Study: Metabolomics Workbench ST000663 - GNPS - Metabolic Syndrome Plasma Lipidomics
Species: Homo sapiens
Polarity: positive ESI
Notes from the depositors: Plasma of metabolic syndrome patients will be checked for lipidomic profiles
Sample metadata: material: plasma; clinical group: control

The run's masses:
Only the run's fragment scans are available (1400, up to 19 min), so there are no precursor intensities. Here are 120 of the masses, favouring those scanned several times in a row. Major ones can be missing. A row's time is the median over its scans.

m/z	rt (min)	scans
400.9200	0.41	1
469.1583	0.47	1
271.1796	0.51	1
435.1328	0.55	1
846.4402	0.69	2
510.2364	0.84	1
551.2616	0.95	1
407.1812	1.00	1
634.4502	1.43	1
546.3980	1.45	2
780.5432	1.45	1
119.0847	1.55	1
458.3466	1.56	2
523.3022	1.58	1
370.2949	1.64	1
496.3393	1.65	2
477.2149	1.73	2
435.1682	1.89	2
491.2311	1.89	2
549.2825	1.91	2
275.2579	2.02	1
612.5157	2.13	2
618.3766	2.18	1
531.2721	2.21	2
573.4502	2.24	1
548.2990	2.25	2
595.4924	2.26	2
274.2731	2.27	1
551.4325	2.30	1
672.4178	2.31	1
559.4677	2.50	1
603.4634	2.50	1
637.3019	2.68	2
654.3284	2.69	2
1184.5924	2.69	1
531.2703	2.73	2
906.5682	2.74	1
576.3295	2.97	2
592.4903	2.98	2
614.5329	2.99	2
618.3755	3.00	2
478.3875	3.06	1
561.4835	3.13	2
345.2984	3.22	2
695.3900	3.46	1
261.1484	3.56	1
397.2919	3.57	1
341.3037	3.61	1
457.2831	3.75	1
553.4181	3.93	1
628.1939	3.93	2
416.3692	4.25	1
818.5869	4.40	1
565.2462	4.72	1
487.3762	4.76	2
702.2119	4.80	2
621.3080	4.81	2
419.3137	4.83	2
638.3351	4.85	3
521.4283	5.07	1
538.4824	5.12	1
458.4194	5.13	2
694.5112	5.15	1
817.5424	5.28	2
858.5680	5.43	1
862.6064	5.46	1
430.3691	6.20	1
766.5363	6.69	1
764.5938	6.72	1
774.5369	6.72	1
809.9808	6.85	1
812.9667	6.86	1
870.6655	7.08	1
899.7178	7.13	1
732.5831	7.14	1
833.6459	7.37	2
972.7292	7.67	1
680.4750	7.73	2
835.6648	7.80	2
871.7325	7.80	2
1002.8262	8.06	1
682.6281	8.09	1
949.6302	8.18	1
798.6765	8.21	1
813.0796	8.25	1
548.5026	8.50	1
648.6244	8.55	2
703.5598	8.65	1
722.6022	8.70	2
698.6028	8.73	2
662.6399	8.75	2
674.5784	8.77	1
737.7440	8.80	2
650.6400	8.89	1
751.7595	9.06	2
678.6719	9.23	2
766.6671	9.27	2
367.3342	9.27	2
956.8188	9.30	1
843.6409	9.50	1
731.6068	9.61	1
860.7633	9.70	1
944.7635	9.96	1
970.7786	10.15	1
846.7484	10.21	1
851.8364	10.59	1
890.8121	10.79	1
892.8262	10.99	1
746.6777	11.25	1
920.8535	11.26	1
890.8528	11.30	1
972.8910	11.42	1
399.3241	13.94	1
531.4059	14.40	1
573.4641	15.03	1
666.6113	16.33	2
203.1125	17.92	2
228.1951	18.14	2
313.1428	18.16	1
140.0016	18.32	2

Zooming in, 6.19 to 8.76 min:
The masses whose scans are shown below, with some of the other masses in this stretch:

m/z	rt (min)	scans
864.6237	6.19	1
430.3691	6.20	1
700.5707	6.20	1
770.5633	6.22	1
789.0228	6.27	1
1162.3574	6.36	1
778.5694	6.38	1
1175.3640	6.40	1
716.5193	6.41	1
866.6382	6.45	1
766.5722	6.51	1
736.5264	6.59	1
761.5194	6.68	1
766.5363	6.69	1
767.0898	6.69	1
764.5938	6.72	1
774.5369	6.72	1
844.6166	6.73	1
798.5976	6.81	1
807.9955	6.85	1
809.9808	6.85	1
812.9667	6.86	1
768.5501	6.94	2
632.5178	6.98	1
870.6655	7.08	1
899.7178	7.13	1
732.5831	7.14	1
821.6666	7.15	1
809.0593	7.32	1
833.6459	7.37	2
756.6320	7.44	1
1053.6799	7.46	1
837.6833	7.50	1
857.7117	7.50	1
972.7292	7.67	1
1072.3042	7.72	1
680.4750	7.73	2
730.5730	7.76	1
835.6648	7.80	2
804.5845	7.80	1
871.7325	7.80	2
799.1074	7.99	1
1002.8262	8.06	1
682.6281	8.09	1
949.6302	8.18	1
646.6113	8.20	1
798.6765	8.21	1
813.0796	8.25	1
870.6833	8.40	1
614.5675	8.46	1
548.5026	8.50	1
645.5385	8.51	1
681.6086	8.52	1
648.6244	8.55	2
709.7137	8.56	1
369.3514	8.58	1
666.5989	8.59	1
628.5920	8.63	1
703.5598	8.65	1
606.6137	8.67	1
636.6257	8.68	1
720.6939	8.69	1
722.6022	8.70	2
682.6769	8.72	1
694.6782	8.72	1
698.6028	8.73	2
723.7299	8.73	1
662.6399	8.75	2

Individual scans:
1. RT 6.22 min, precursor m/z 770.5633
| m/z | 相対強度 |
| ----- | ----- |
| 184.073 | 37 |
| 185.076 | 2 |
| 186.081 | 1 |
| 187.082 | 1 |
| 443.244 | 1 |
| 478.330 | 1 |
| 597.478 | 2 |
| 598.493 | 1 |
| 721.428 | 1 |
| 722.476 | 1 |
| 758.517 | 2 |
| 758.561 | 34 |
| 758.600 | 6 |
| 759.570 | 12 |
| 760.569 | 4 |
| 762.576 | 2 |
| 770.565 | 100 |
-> Precursor ion composition C43H81NO8P+; no structure assigned.
Peaks:
770.565: precursor
184.073: C5H15NO4P+

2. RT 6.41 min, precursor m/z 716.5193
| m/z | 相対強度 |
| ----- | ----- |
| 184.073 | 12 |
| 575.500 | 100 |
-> Composition C39H75NO8P+; not identified further. Likely class: Glycerophospholipids.
Peaks:
575.500: C37H67O4+ (C2H8NO4P lost)
184.073: C5H15NO4P+

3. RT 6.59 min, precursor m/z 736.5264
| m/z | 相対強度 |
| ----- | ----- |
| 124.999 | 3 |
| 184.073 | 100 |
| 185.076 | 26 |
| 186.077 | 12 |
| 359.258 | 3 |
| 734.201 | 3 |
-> Lipid: PC O-34:6 (C42H74NO7P, [M+H]+).
Peaks:
184.073: C5H15NO4P+

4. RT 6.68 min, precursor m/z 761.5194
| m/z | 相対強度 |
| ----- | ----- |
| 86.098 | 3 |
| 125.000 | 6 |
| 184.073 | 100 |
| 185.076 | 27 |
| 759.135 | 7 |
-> Likely the lipid SM 38:8;O3 (C43H73N2O7P, [M+H]+).
Peaks:
184.073: C5H15NO4P+
125.000: C2H6O4P+

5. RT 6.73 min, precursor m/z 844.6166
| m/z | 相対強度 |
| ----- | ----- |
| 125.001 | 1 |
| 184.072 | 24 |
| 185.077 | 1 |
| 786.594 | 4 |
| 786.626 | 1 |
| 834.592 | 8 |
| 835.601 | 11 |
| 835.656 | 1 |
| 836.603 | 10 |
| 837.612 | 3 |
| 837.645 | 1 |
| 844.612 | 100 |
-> Level 3: PC O-42:8 | C50H86NO7P | [M+H]+.
Peaks:
844.612: precursor
786.594: C48H83O6P+•
184.072: C5H15NO4P+

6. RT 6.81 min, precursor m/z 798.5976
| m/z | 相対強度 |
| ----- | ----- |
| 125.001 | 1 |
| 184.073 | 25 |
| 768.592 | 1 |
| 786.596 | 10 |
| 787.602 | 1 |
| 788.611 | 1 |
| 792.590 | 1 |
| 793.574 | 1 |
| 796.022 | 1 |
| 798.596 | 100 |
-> Composition C45H85NO8P+; not identified further. Likely class: Glycerophospholipids.
Peaks:
798.596: precursor
768.592: C44H83NO7P+ (CH2O lost)
184.073: C5H15NO4P+

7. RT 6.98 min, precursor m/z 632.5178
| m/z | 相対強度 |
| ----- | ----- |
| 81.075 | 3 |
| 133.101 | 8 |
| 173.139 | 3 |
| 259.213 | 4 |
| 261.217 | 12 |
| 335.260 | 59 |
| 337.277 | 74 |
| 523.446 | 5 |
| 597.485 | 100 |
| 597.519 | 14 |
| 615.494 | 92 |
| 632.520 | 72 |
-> Composition C39H70NO5+; not identified further. Likely class: Glycerolipids.
Peaks:
632.520: precursor
615.494: C39H67O5+ (NH3 lost)
597.485: C39H65O4+ (H2O + NH3 lost)
337.277: C24H35N+•
335.260: C21H35O3+
133.101: C10H13+

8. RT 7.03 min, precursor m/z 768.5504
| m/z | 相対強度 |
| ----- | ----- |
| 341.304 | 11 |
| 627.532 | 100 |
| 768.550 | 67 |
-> Composition C43H79NO8P+; not identified further. Likely class: Glycerophospholipids.
Peaks:
768.550: precursor
627.532: C41H71O4+ (C2H8NO4P lost)
341.304: C21H41O3+

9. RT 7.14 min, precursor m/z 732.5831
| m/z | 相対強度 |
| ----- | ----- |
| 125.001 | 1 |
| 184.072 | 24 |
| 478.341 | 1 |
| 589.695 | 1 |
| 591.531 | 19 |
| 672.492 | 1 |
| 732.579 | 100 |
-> Lipid: PC O-33:1 (C41H82NO7P, [M+H]+).
Peaks:
184.072: C5H15NO4P+

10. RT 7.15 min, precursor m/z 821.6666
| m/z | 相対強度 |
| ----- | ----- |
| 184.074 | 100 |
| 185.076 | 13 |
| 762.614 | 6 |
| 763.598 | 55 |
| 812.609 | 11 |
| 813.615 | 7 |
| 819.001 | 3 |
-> Tentative composition C45H94N2O8P+.
Peaks:
763.598: C41H84N2O8P+ (C4H10 lost)
184.074: C5H15NO4P+

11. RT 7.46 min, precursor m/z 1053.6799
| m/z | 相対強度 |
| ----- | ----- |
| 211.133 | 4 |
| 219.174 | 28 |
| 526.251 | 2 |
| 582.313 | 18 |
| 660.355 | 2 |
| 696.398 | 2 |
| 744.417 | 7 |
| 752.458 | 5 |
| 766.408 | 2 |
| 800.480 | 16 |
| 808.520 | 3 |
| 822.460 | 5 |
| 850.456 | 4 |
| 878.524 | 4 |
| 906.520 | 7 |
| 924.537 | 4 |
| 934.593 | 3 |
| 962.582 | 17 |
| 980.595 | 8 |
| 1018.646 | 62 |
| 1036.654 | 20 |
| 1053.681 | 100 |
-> Losses from the precursor: NH3 to 1036.654, H2O + NH3 to 1018.646. No formula scored well. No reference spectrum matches.

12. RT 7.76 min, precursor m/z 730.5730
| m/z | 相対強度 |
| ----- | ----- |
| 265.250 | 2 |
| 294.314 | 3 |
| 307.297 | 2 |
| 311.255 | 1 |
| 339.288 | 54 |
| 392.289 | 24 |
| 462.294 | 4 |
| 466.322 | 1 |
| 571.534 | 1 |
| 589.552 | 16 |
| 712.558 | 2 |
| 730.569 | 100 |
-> Composition C41H81NO7P+; not identified further. Likely class: Glycerophospholipids.
Peaks:
730.569: precursor
589.552: C39H73O3+ (C2H8NO4P lost)
392.289: C24H40O4+•
339.288: C21H39O3+
294.314: C20H40N+

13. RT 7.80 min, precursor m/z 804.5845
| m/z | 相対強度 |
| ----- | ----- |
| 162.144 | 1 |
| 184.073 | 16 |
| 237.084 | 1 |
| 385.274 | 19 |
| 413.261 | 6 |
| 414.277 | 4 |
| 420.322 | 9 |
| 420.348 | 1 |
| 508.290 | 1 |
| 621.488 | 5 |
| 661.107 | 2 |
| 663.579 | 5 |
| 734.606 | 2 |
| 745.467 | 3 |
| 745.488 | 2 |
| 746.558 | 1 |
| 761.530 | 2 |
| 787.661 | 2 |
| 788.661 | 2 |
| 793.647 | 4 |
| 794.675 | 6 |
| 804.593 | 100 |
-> Composition C47H83NO7P+; not identified further. Likely class: Glycerophospholipids.
Peaks:
804.593: precursor
420.348: C26H46NO3+
420.322: C22H47NO4P+
184.073: C5H15NO4P+

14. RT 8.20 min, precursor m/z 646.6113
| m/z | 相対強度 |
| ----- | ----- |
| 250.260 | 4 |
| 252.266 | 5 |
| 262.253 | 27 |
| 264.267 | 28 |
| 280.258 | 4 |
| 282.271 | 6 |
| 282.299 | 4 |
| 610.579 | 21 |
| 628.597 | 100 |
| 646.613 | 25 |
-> Composition C42H80NO3+; not identified further. A better scan would help confirm this.

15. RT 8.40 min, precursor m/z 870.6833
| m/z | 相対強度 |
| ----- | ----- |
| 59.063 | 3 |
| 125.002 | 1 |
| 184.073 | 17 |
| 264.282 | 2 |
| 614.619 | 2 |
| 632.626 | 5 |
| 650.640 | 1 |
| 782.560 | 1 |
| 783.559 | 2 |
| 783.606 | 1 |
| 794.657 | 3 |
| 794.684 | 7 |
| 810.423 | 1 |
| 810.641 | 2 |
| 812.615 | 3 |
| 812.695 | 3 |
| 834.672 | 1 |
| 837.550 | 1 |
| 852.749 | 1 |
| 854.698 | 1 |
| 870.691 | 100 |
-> C50H97NO8P+; most likely C50H96NO8P as [M+H]+. No structure assigned.
Peaks:
870.691: precursor
834.672: C50H93NO6P+ (2 H2O lost)
812.615: C46H87NO8P+ (C4H10 lost)
810.641: C47H89NO7P+ (C3H8O lost)
794.657: C48H91O6P+•
614.619: C42H80NO+
184.073: C5H15NO4P+

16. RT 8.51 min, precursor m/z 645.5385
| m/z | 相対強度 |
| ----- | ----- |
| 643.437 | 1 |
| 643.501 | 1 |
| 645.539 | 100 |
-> Composition C39H74NaO5+; not identified further. Another ion of the same compound would help confirm this.

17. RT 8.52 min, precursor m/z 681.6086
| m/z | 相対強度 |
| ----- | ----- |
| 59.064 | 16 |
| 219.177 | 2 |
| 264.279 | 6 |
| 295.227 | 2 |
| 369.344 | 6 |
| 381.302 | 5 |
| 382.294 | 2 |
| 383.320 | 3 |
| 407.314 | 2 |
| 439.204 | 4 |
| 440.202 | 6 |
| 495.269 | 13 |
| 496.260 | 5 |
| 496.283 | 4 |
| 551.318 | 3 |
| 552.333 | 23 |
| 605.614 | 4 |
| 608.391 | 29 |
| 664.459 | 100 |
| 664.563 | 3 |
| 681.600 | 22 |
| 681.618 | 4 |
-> Composition C41H81N2O5+; not identified further. Another ion of the same compound would help confirm this. Much of the strong signal is not assigned to this ion.

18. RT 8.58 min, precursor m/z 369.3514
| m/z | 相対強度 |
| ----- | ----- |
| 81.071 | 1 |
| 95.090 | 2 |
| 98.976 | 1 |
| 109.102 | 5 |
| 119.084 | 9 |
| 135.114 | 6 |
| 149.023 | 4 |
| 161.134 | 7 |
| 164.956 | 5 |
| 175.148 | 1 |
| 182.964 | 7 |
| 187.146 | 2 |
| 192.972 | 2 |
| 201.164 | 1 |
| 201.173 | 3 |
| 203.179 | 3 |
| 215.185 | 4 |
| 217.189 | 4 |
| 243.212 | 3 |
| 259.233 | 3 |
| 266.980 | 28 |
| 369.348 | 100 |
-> Low-mass fragments fit 109.102 C8H13+, 81.071 C6H9+. No formula scored well. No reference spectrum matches.

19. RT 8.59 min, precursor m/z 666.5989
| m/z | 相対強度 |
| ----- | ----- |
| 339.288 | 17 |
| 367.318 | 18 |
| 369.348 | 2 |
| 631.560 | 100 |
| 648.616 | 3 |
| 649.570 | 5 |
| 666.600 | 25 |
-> Composition C41H80NO5+; not identified further. A better scan would help confirm this.

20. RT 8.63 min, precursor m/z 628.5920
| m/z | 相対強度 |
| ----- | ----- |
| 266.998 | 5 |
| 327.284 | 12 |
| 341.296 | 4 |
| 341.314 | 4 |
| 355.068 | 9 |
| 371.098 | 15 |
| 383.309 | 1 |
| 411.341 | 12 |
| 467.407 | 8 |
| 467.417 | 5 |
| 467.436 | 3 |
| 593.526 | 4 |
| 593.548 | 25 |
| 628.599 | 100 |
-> Tentative composition C40H79NNaO2+. Another ion of the same compound would help confirm this.

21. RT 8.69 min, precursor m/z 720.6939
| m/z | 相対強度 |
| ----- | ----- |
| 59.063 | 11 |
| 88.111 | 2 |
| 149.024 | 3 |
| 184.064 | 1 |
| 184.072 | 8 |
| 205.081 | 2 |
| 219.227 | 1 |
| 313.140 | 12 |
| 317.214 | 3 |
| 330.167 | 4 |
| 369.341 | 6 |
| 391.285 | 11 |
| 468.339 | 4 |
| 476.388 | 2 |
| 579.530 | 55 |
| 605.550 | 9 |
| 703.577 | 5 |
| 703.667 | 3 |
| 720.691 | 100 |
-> Tentative formulas, best first: C45H90N3O3+ 0.40. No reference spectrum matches.

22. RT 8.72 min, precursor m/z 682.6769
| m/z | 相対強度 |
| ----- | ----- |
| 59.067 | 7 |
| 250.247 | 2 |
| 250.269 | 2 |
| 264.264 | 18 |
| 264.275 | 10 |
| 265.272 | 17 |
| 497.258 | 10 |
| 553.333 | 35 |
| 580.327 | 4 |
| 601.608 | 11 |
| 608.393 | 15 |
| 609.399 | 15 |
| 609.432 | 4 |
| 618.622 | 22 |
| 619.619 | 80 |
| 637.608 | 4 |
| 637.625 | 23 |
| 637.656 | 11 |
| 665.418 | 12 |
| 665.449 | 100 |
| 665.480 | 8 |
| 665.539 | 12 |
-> Losses from the precursor: CH3NO to 637.656, C2H7N to 637.625. No formula scored well. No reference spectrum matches.

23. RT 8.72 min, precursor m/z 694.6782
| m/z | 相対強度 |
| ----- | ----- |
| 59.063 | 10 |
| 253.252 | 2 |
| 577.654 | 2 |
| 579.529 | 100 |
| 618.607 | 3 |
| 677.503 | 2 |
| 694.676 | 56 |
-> Likely inorganic or metal-containing ion.

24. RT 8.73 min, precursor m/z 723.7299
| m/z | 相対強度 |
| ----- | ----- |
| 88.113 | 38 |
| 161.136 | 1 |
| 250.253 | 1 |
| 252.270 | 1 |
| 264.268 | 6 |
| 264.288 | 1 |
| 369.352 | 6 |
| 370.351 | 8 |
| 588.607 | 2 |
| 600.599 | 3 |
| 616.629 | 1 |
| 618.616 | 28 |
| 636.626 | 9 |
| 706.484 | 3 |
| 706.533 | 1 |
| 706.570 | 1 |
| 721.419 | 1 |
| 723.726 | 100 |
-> Low-mass fragments fit 88.113 C5H14N+. Tentative formulas, best first: C46H95N2O3+ 0.28. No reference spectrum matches.

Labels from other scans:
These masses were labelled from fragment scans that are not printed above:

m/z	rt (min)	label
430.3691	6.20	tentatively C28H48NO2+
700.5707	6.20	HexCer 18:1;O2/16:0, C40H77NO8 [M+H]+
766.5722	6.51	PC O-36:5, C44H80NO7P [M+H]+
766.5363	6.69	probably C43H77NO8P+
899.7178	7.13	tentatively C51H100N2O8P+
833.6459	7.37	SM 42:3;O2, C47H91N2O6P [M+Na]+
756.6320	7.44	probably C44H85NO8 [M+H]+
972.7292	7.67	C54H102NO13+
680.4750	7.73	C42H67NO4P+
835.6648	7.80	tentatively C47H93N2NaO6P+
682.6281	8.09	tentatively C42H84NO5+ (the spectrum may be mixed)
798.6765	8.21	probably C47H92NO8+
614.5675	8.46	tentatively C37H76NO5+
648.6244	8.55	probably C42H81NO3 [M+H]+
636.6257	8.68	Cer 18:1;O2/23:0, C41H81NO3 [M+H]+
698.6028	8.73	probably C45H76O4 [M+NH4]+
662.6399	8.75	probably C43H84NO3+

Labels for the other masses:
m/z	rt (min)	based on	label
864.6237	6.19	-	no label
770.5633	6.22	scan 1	C43H81NO8P+
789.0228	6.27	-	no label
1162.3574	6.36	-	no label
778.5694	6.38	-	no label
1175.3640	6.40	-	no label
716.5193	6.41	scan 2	C39H75NO8P+
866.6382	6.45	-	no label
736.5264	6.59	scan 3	PC O-34:6, C42H74NO7P [M+H]+
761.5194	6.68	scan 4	likely SM 38:8;O3, C43H73N2O7P [M+H]+
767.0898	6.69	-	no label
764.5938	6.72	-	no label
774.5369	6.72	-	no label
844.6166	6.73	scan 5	PC O-42:8, C50H86NO7P [M+H]+
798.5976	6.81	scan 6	C45H85NO8P+
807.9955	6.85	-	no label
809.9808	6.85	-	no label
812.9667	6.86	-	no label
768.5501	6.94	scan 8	C43H79NO8P+
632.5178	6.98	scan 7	C39H70NO5+
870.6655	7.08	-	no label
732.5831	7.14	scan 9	PC O-33:1, C41H82NO7P [M+H]+
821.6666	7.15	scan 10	tentatively C45H94N2O8P+
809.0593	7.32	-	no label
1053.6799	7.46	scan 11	no label
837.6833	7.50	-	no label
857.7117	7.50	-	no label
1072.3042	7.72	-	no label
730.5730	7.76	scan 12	C41H81NO7P+
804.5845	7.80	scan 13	C47H83NO7P+
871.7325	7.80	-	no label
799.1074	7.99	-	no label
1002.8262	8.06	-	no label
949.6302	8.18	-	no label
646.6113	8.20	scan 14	probably C42H80NO3+
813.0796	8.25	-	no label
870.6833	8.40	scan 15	probably C50H96NO8P [M+H]+
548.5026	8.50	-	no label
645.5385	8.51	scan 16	probably C39H74NaO5+
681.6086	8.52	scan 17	probably C41H81N2O5+ (the spectrum may be mixed)
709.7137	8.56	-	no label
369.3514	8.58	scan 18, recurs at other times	no label (perhaps background, or a peak's tail)
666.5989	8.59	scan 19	probably C41H80NO5+
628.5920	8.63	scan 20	tentatively C40H79NNaO2+
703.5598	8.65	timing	probably [M+Na]+ of the molecule that gives 698.6028 (C45H76O4)
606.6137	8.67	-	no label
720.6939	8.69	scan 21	no label
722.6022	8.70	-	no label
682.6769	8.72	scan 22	no label
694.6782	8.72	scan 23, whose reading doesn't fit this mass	no label
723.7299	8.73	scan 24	no label

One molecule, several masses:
- At 8.73 min, 2 masses probably come from one molecule, C45H76O4: 698.6028 [M+NH4]+ and 703.5598 [M+Na]+.